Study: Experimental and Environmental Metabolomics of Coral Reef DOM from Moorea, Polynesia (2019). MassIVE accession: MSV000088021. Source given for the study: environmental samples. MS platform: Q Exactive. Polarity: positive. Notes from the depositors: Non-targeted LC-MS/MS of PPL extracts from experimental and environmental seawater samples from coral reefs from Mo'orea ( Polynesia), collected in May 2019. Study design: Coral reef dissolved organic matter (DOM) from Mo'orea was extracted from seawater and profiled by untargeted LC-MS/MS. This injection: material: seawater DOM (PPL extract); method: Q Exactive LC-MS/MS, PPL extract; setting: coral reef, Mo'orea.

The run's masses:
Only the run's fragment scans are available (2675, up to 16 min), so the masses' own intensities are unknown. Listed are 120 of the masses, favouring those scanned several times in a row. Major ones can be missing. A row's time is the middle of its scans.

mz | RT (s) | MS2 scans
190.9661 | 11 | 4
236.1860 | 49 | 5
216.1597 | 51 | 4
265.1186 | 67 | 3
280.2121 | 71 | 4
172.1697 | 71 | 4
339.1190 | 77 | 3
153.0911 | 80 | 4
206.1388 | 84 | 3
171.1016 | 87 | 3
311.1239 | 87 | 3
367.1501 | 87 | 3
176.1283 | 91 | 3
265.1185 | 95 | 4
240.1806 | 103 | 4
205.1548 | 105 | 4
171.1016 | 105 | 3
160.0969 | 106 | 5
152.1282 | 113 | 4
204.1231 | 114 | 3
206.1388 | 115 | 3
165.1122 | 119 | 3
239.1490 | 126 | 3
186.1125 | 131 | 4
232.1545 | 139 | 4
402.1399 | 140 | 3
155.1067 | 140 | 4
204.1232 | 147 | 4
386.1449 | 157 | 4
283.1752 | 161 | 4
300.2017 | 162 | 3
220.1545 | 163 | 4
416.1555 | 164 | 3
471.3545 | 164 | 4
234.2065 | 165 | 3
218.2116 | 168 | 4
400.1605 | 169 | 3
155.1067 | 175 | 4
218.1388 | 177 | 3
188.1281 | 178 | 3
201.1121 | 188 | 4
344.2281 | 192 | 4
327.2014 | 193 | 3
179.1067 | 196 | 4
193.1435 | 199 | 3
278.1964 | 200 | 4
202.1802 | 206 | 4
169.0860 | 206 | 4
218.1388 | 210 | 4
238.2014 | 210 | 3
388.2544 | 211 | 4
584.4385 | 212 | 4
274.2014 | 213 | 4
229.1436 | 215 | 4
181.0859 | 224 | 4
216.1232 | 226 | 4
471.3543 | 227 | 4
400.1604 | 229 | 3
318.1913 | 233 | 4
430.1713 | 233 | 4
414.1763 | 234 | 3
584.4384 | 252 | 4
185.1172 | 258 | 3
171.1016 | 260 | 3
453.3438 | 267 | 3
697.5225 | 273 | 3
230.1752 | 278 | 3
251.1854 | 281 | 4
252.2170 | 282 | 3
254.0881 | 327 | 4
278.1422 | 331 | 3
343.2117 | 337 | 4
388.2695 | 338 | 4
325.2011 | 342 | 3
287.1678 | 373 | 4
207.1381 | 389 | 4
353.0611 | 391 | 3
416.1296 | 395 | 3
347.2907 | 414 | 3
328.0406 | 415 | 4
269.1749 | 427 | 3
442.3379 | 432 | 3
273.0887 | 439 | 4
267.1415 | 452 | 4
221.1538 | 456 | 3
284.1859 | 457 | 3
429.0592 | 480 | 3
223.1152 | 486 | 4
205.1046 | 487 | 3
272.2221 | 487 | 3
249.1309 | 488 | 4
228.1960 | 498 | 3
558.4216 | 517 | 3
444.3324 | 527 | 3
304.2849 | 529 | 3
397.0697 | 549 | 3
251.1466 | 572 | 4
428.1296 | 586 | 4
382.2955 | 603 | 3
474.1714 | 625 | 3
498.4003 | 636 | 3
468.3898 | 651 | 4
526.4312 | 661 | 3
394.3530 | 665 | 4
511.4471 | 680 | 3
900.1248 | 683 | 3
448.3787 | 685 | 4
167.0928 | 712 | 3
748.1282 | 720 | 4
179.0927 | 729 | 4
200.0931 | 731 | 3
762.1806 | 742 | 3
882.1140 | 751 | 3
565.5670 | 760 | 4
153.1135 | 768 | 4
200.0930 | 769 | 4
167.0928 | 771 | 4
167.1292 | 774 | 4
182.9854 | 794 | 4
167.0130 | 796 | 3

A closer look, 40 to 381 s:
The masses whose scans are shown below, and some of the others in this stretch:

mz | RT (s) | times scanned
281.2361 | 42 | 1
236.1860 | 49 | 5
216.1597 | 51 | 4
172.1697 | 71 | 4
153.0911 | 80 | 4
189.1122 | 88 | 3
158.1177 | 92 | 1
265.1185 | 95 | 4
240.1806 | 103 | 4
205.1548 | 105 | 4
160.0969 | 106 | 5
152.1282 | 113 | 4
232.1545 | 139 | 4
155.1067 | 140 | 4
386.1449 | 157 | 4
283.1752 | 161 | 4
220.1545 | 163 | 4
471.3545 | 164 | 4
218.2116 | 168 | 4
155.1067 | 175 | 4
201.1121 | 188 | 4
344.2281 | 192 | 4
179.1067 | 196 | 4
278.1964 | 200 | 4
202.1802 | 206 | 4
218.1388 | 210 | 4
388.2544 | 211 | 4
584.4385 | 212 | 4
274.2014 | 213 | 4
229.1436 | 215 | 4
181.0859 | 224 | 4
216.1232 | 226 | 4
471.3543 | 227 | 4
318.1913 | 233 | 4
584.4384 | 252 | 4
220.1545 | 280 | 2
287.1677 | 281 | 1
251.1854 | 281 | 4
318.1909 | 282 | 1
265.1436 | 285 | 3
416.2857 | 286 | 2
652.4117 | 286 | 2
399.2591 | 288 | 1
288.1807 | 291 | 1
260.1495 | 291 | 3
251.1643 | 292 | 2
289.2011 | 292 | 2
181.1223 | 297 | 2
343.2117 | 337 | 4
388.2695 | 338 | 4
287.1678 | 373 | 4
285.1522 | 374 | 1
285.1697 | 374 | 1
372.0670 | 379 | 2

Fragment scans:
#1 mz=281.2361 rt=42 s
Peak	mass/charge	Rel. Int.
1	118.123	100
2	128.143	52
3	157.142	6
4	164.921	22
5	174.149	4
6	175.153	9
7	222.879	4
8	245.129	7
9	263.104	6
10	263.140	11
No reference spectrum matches. Formula: undetermined. Low-mass fragments fit 118.123 C6H16NO+.

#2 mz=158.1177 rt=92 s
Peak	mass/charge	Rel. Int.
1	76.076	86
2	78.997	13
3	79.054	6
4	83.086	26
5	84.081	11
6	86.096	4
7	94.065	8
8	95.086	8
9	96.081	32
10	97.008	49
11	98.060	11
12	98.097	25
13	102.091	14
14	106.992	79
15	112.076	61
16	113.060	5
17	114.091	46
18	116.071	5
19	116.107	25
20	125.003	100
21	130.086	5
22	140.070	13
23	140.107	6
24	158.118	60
The ion is C8H16NO2+. Estimated probability 0.99.
Peak formulas, by exact mass:
  76.076: C3H10NO+ loss of C5H6O
  79.054: C6H7+
  83.086: C6H11+ loss of C2H5NO2
  84.081: C5H10N+ loss of C3H6O2
  86.096: C5H12N+ loss of C3H4O2
  94.065: C6H8N+
  95.086: C7H11+ loss of CH5NO2
  96.081: C6H10N+ loss of C2H6O2
  98.060: C5H8NO+ loss of C3H8O
  98.097: C6H12N+ loss of C2H4O2
  102.091: C5H12NO+ loss of C3H4O
  112.076: C6H10NO+ loss of C2H6O
  113.060: C6H9O2+ loss of C2H7N
  114.091: C6H12NO+ loss of C2H4O
  116.071: C5H10NO2+ loss of C3H6
  116.107: C6H14NO+ loss of C2H2O
  130.086: C6H12NO2+ loss of C2H4
  140.107: C8H14NO+ loss of H2O
  158.118: C8H16NO2+ (precursor)

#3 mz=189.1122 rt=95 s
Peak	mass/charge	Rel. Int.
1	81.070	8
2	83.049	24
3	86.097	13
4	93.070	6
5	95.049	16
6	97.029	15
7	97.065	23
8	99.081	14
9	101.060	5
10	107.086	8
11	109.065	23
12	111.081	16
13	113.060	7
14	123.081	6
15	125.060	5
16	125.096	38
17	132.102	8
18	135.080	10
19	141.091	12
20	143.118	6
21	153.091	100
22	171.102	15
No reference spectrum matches. Formula: undetermined. Precursor loses H2O to 171.102, 2 H2O to 153.091, 3 H2O to 135.080, CH2O2 + H2O to 125.096. Low-mass fragments fit 171.102 C9H15O3+, 143.118 C7H15N2O+, 141.091 C8H13O2+, 132.102 C6H14NO2+, 125.096 C8H13O+, 113.060 C6H9O2+, 111.081 C7H11O+, 101.060 C5H9O2+, 99.081 C6H11O+, 97.065 C6H9O+, 86.097 C5H12N+, 83.049 C5H7O+, 81.070 C6H9+.

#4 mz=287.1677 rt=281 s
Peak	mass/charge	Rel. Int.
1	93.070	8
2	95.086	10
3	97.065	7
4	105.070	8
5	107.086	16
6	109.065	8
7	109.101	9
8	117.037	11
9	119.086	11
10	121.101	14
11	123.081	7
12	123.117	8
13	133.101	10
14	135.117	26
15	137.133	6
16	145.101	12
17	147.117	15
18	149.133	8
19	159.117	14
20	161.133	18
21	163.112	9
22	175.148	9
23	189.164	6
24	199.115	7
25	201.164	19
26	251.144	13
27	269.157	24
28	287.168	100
The ion is C15H27O3S+. Estimated probability 0.91.
Peak formulas, by exact mass:
  93.070: C7H9+
  95.086: C7H11+
  97.065: C6H9O+
  105.070: C8H9+
  107.086: C8H11+
  109.065: C7H9O+
  109.101: C8H13+
  117.037: C5H9OS+
  119.086: C9H11+
  123.117: C9H15+
  133.101: C10H13+
  135.117: C10H15+
  137.133: C10H17+
  145.101: C11H13+
  147.117: C11H15+
  149.133: C11H17+
  159.117: C12H15+
  161.133: C12H17+
  163.112: C11H15O+
  175.148: C13H19+
  189.164: C14H21+
  199.115: C11H19OS+ loss of C4H8O2
  201.164: C15H21+
  269.157: C15H25O2S+ loss of H2O
  287.168: C15H27O3S+ (precursor)

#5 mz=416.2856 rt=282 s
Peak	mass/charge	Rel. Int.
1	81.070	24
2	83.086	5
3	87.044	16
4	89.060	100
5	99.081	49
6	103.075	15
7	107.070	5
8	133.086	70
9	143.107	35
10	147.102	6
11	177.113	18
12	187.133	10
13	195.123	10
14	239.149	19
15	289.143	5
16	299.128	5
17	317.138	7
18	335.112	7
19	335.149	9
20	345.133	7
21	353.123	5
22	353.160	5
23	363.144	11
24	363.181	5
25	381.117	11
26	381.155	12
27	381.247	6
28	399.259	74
Likely formula C18H38O9 ([M+NH4]+, ion C18H42NO9+). Estimated probability 0.99.
Peak formulas, by exact mass:
  81.070: C6H9+
  83.086: C6H11+
  87.044: C4H7O2+
  89.060: C4H9O2+
  99.081: C6H11O+
  103.075: C5H11O2+
  107.070: C4H11O3+
  133.086: C6H13O3+
  143.107: C8H15O2+
  147.102: C7H15O3+
  177.113: C8H17O4+
  187.133: C10H19O3+
  195.123: C8H19O5+
  239.149: C10H23O6+
  399.259: C18H39O9+ loss of NH3

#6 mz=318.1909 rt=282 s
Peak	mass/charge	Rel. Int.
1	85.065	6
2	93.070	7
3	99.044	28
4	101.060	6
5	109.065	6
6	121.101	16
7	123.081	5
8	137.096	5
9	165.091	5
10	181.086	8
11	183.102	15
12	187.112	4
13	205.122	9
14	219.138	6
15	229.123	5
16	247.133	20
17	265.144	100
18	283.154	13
Likely formula C15H24O6 ([M+NH4]+, ion C15H28NO6+). Estimated probability 0.97.
Peak formulas, by exact mass:
  85.065: C5H9O+
  93.070: C7H9+
  99.044: C5H7O2+
  101.060: C5H9O2+
  109.065: C7H9O+
  137.096: C9H13O+
  165.091: C10H13O2+
  183.102: C10H15O3+
  187.112: C13H15O+
  205.122: C13H17O2+
  219.138: C14H19O2+
  229.123: C15H17O2+
  247.133: C15H19O3+
  265.144: C15H21O4+ loss of 2 H2O + NH3
  283.154: C15H23O5+ loss of H2O + NH3

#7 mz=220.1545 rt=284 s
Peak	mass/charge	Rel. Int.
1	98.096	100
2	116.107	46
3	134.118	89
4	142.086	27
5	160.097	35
The ion is C10H22NO4+. Estimated probability 1.00. Class: Carboxylic acids and derivatives.
Peak formulas, by exact mass:
  98.096: C6H12N+
  116.107: C6H14NO+
  134.118: C6H16NO2+ loss of C4H6O2
  142.086: C7H12NO2+
  160.097: C7H14NO3+ loss of C3H8O

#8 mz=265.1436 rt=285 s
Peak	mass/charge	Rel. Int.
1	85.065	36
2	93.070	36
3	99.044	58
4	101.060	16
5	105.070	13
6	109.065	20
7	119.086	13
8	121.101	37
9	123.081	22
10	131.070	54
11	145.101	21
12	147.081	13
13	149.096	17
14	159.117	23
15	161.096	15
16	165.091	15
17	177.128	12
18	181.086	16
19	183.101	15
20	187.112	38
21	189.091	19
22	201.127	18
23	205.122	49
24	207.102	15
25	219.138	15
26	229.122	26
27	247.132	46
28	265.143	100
The ion is C15H21O4+. Estimated probability 1.00.
Peak formulas, by exact mass:
  85.065: C5H9O+
  93.070: C7H9+
  99.044: C5H7O2+
  101.060: C5H9O2+
  105.070: C8H9+
  109.065: C7H9O+
  119.086: C9H11+
  131.070: C6H11O3+
  145.101: C11H13+
  147.081: C10H11O+
  149.096: C10H13O+
  159.117: C12H15+
  161.096: C11H13O+
  165.091: C10H13O2+
  177.128: C12H17O+ loss of C3H4O3
  181.086: C10H13O3+ loss of C5H8O
  183.101: C10H15O3+ loss of C5H6O
  187.112: C13H15O+ loss of C2H6O3
  189.091: C12H13O2+ loss of C3H8O2
  201.127: C14H17O+ loss of CH2O2 + H2O
  205.122: C13H17O2+ loss of C2H4O2
  207.102: C12H15O3+ loss of C3H6O
  219.138: C14H19O2+ loss of CH2O2
  229.122: C15H17O2+ loss of 2 H2O
  265.143: C15H21O4+ (precursor)

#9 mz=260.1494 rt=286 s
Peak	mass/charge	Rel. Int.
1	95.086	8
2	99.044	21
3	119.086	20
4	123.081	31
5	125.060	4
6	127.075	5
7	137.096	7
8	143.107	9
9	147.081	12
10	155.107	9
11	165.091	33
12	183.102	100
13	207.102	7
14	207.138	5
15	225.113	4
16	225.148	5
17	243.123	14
The ion is C12H22NO5+. Estimated probability 1.00.
Peak formulas, by exact mass:
  95.086: C7H11+
  99.044: C5H7O2+
  119.086: C9H11+
  125.060: C7H9O2+
  127.075: C7H11O2+
  137.096: C9H13O+
  143.107: C8H15O2+
  147.081: C10H11O+
  155.107: C9H15O2+
  165.091: C10H13O2+
  183.102: C10H15O3+ loss of C2H7NO2
  207.102: C12H15O3+ loss of 2 H2O + NH3
  225.113: C12H17O4+ loss of H2O + NH3
  243.123: C12H19O5+ loss of NH3

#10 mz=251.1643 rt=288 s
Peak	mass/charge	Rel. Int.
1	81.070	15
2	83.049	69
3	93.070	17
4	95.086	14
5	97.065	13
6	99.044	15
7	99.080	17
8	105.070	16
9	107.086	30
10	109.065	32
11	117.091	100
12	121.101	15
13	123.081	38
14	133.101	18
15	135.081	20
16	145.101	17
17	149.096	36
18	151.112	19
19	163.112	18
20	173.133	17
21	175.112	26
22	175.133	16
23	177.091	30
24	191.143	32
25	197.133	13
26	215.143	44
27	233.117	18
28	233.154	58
Likely formula C15H22O3 ([M+H]+, ion C15H23O3+). Estimated probability 0.95.
Peak formulas, by exact mass:
  81.070: C6H9+
  83.049: C5H7O+
  93.070: C7H9+
  95.086: C7H11+
  97.065: C6H9O+
  99.044: C5H7O2+
  99.080: C6H11O+
  105.070: C8H9+
  107.086: C8H11+
  109.065: C7H9O+
  117.091: C6H13O2+
  133.101: C10H13+
  135.081: C9H11O+
  145.101: C11H13+
  149.096: C10H13O+
  151.112: C10H15O+
  163.112: C11H15O+ loss of C4H8O2
  173.133: C13H17+ loss of C2H6O3
  175.112: C12H15O+ loss of C3H8O2
  175.133: C9H19O3+ loss of C6H4
  177.091: C11H13O2+ loss of C4H10O
  191.143: C13H19O+ loss of C2H4O2
  197.133: C15H17+ loss of 3 H2O
  215.143: C15H19O+ loss of 2 H2O
  233.154: C15H21O2+ loss of H2O

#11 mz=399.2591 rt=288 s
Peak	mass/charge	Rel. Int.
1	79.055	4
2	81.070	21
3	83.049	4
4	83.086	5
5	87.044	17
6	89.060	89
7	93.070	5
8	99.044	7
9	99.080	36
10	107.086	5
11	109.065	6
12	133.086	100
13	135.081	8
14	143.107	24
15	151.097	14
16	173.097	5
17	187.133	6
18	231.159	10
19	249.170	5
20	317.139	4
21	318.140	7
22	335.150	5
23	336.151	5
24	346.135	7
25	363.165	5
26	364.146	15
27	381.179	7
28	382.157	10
Appears at about the same time as scan 5, and together they fit one molecule, C18H38O9, as [M+NH4]+ there and [M+H]+ here. The ion is then C18H39O9+.
Possible structures for C18H38O9 [M+H]+ (probability):
  CCC(CO)(COCCOCCOCCO)COCCOCCOCCO (in silico): 8%
  CCC(COCCOCCO)(COCCOCCO)COCCOCCO: 5%
  something else: 87%
Peak formulas, by exact mass:
  79.055: C6H7+
  81.070: C6H9+
  83.049: C5H7O+
  83.086: C6H11+
  87.044: C4H7O2+
  89.060: C4H9O2+
  93.070: C7H9+
  99.044: C5H7O2+
  99.080: C6H11O+
  107.086: C8H11+
  109.065: C7H9O+
  133.086: C6H13O3+
  135.081: C9H11O+
  143.107: C8H15O2+
  151.097: C6H15O4+
  173.097: C12H13O+
  187.133: C10H19O3+
  249.170: C12H25O5+

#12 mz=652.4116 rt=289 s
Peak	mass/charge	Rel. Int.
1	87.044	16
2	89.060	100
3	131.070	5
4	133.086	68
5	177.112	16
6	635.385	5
Formula C28H58O15, ion [M+NH4]+. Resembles HO-PEG14-OH (OCCOCCOCCOCCOCCOCCOCCOCCOCCOCCOCCOCCOCCOCCO) but not peak for peak; possibly an isomer.
Peak formulas, by exact mass:
  87.044: C4H7O2+
  89.060: C4H9O2+
  131.070: C6H11O3+
  133.086: C6H13O3+
  177.112: C8H17O4+
  635.385: C28H59O15+ loss of NH3

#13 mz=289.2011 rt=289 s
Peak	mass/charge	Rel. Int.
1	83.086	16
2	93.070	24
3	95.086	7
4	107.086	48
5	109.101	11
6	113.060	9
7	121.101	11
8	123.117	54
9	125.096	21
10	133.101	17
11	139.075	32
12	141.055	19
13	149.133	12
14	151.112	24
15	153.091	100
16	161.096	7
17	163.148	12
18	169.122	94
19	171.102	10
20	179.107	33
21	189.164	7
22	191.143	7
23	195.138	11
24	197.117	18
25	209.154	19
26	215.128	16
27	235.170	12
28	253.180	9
Likely formula C15H28O5 ([M+H]+, ion C15H29O5+). Estimated probability 0.91.
Peak formulas, by exact mass:
  83.086: C6H11+
  93.070: C7H9+
  95.086: C7H11+
  107.086: C8H11+
  109.101: C8H13+
  113.060: C6H9O2+
  123.117: C9H15+
  125.096: C8H13O+
  133.101: C10H13+
  139.075: C8H11O2+
  141.055: C7H9O3+
  149.133: C11H17+
  151.112: C10H15O+
  153.091: C9H13O2+
  163.148: C12H19+
  169.122: C10H17O2+
  171.102: C9H15O3+
  189.164: C14H21+
  191.143: C13H19O+
  195.138: C12H19O2+
  209.154: C13H21O2+
  215.128: C11H19O4+ loss of C4H10O
  235.170: C15H23O2+ loss of 3 H2O
  253.180: C15H25O3+ loss of 2 H2O

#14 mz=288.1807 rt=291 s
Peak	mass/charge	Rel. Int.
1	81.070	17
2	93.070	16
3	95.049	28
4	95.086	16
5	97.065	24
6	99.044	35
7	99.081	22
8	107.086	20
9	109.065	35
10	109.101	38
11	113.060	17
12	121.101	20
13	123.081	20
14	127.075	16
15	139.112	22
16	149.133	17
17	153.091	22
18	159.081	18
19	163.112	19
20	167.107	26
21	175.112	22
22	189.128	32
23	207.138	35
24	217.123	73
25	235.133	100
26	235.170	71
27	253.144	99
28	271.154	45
The ion is C14H26NO5+. Estimated probability 1.00.
Peak formulas, by exact mass:
  81.070: C6H9+
  93.070: C7H9+
  95.049: C6H7O+
  95.086: C7H11+
  97.065: C6H9O+
  99.044: C5H7O2+
  99.081: C6H11O+
  107.086: C8H11+
  109.065: C7H9O+
  109.101: C8H13+
  113.060: C6H9O2+
  127.075: C7H11O2+
  139.112: C9H15O+
  149.133: C11H17+
  153.091: C9H13O2+
  159.081: C11H11O+
  163.112: C11H15O+
  167.107: C10H15O2+
  175.112: C12H15O+
  189.128: C13H17O+
  207.138: C13H19O2+
  217.123: C14H17O2+
  235.133: C14H19O3+ loss of 2 H2O + NH3
  253.144: C14H21O4+ loss of H2O + NH3
  271.154: C14H23O5+ loss of NH3

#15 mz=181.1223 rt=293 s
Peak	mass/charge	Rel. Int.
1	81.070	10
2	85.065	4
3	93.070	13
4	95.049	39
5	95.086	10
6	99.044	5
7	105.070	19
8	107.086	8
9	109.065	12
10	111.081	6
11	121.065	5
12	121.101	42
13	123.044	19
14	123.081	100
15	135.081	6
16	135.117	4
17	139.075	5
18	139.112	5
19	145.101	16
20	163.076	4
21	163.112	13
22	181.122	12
The ion is C11H17O2+. Estimated probability 0.99.
Peak formulas, by exact mass:
  81.070: C6H9+
  85.065: C5H9O+ loss of C6H8O
  93.070: C7H9+ loss of C4H8O2
  95.049: C6H7O+ loss of C5H10O
  95.086: C7H11+ loss of C4H6O2
  99.044: C5H7O2+ loss of C6H10
  105.070: C8H9+ loss of C3H8O2
  107.086: C8H11+ loss of C3H6O2
  109.065: C7H9O+ loss of C4H8O
  111.081: C7H11O+ loss of C4H6O
  121.065: C8H9O+ loss of C3H8O
  123.044: C7H7O2+ loss of C4H10
  135.081: C9H11O+ loss of C2H6O
  135.117: C10H15+ loss of CH2O2
  139.075: C8H11O2+ loss of C3H6
  139.112: C9H15O+ loss of C2H2O
  145.101: C11H13+ loss of 2 H2O
  163.112: C11H15O+ loss of H2O
  181.122: C11H17O2+ (precursor)

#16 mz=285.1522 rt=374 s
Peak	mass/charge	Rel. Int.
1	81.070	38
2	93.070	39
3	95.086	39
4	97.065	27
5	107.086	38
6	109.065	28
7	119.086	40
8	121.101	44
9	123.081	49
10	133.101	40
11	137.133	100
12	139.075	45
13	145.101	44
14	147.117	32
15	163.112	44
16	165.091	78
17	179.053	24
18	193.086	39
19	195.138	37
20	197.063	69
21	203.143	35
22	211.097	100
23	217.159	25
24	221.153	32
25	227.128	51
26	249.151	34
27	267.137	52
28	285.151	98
Tentative composition C15H25O3S+. Estimated probability 0.56.
Peak formulas, by exact mass:
  81.070: C6H9+
  93.070: C7H9+
  95.086: C7H11+
  97.065: C6H9O+
  107.086: C8H11+
  109.065: C7H9O+
  119.086: C9H11+
  133.101: C10H13+
  137.133: C10H17+
  139.075: C8H11O2+
  145.101: C11H13+
  147.117: C11H15+
  163.112: C11H15O+
  165.091: C10H13O2+
  193.086: C11H13O3+
  195.138: C12H19O2+ loss of C3H6OS
  197.063: C10H13O2S+ loss of C5H12O
  203.143: C14H19O+
  217.159: C15H21O+
  221.153: C14H21O2+ loss of CH4OS
  285.151: C15H25O3S+ (precursor)

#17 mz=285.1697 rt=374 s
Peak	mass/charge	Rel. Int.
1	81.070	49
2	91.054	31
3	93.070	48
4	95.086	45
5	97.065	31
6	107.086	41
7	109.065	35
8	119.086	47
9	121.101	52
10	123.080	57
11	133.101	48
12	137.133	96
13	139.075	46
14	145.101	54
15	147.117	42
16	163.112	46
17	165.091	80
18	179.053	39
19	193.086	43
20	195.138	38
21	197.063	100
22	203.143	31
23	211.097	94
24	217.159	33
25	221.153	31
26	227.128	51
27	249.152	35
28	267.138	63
Likely formula C15H24O5 ([M+H]+, ion C15H25O5+). Estimated probability 0.94.
Peak formulas, by exact mass:
  81.070: C6H9+
  91.054: C7H7+
  93.070: C7H9+
  95.086: C7H11+
  97.065: C6H9O+
  107.086: C8H11+
  109.065: C7H9O+
  119.086: C9H11+
  133.101: C10H13+
  137.133: C10H17+
  139.075: C8H11O2+
  145.101: C11H13+
  147.117: C11H15+
  163.112: C11H15O+
  165.091: C10H13O2+
  195.138: C12H19O2+ loss of C3H6O3
  203.143: C14H19O+
  211.097: C11H15O4+ loss of C4H10O
  221.153: C14H21O2+ loss of CH2O2 + H2O
  227.128: C12H19O4+ loss of C3H6O

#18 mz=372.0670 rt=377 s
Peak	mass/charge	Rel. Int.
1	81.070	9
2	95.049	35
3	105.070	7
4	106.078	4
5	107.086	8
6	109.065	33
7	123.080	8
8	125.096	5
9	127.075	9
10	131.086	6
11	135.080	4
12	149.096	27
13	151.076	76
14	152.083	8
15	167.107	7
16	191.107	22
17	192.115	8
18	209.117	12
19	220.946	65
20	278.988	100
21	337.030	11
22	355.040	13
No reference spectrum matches. Ranked ion formulas (unconfirmed): C15H19NO6PS+, score 0.55; C16H19ClNO5S+, score 0.19. The first would be C15H18NO6PS as [M+H]+. Assuming C15H19NO6PS+: fragment formulas: 355.040 C15H16O6PS+, 337.030 C15H14O5PS+, 278.988 C12H8O4PS+, 209.117 C12H17O3+, 191.107 C12H15O2+, 167.107 C10H15O2+, 151.076 C9H11O2+, 149.096 C10H13O+, 135.080 C9H11O+, 131.086 C10H11+, 127.075 C7H11O2+, 125.096 C8H13O+, 109.065 C7H9O+, 107.086 C8H11+, 105.070 C8H9+, 95.049 C6H7O+, 81.070 C6H9+. Precursor loses NH3 to 355.040, H2O + NH3 to 337.030.

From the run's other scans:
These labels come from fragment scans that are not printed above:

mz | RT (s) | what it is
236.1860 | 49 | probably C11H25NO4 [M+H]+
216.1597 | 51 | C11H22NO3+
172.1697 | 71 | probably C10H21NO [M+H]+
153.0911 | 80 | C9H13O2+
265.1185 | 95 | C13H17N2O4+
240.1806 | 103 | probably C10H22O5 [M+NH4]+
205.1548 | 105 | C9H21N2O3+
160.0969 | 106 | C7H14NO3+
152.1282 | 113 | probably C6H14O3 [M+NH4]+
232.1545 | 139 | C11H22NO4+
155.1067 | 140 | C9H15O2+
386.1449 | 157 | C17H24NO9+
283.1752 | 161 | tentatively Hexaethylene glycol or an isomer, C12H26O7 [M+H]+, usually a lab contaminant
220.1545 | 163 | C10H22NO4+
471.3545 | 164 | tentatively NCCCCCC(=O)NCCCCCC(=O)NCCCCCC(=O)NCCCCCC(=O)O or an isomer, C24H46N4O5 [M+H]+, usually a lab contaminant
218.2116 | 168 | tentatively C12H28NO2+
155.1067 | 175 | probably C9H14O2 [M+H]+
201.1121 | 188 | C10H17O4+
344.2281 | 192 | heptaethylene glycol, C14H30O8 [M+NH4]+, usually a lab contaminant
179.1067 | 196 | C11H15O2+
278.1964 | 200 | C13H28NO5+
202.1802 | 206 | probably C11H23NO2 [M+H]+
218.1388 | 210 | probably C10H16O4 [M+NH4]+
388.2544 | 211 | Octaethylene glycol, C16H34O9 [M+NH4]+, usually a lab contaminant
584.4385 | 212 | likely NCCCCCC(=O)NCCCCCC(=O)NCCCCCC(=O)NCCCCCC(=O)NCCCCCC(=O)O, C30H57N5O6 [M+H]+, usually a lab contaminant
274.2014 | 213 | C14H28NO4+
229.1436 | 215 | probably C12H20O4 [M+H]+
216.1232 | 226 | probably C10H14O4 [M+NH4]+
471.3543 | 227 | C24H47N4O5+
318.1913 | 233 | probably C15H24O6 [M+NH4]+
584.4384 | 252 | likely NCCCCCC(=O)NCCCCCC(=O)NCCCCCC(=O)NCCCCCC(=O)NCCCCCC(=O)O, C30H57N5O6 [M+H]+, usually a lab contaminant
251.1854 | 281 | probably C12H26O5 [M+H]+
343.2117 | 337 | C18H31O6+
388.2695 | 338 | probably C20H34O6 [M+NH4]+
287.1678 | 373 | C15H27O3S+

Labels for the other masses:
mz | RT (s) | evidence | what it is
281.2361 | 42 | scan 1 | unassigned
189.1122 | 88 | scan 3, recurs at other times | unassigned (perhaps background, or a peak's tail)
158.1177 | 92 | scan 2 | C8H16NO2+
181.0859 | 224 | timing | probably [M+H-H2O]+ of the molecule that gives 216.1232 (C10H14O4)
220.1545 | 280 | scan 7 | C10H22NO4+
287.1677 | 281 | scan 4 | C15H27O3S+
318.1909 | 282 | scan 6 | probably C15H24O6 [M+NH4]+
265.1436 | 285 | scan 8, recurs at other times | C15H21O4+ (perhaps background, or a peak's tail)
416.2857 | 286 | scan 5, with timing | probably [M+NH4]+ of the molecule that gives 399.2591 (C18H38O9)
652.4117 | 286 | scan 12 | tentatively HO-PEG14-OH or an isomer, C28H58O15 [M+NH4]+, usually a lab contaminant
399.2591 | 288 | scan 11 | probably C18H38O9 [M+H]+
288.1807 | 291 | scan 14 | C14H26NO5+
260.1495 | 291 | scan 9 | C12H22NO5+
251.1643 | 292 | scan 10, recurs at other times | probably C15H22O3 [M+H]+ (perhaps background, or a peak's tail)
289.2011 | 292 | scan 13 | probably C15H28O5 [M+H]+
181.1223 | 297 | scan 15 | C11H17O2+
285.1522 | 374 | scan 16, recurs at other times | tentatively C15H25O3S+ (perhaps background, or a peak's tail)
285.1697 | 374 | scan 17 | probably C15H24O5 [M+H]+
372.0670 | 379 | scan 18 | unassigned

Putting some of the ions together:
- At 226 s, 2 masses probably come from one molecule, C10H14O4: 216.1232 [M+NH4]+ and 181.0859 [M+H-H2O]+.
- At 288 s, 2 masses probably come from one molecule, C18H38O9: 399.2591 [M+H]+ and 416.2857 [M+NH4]+.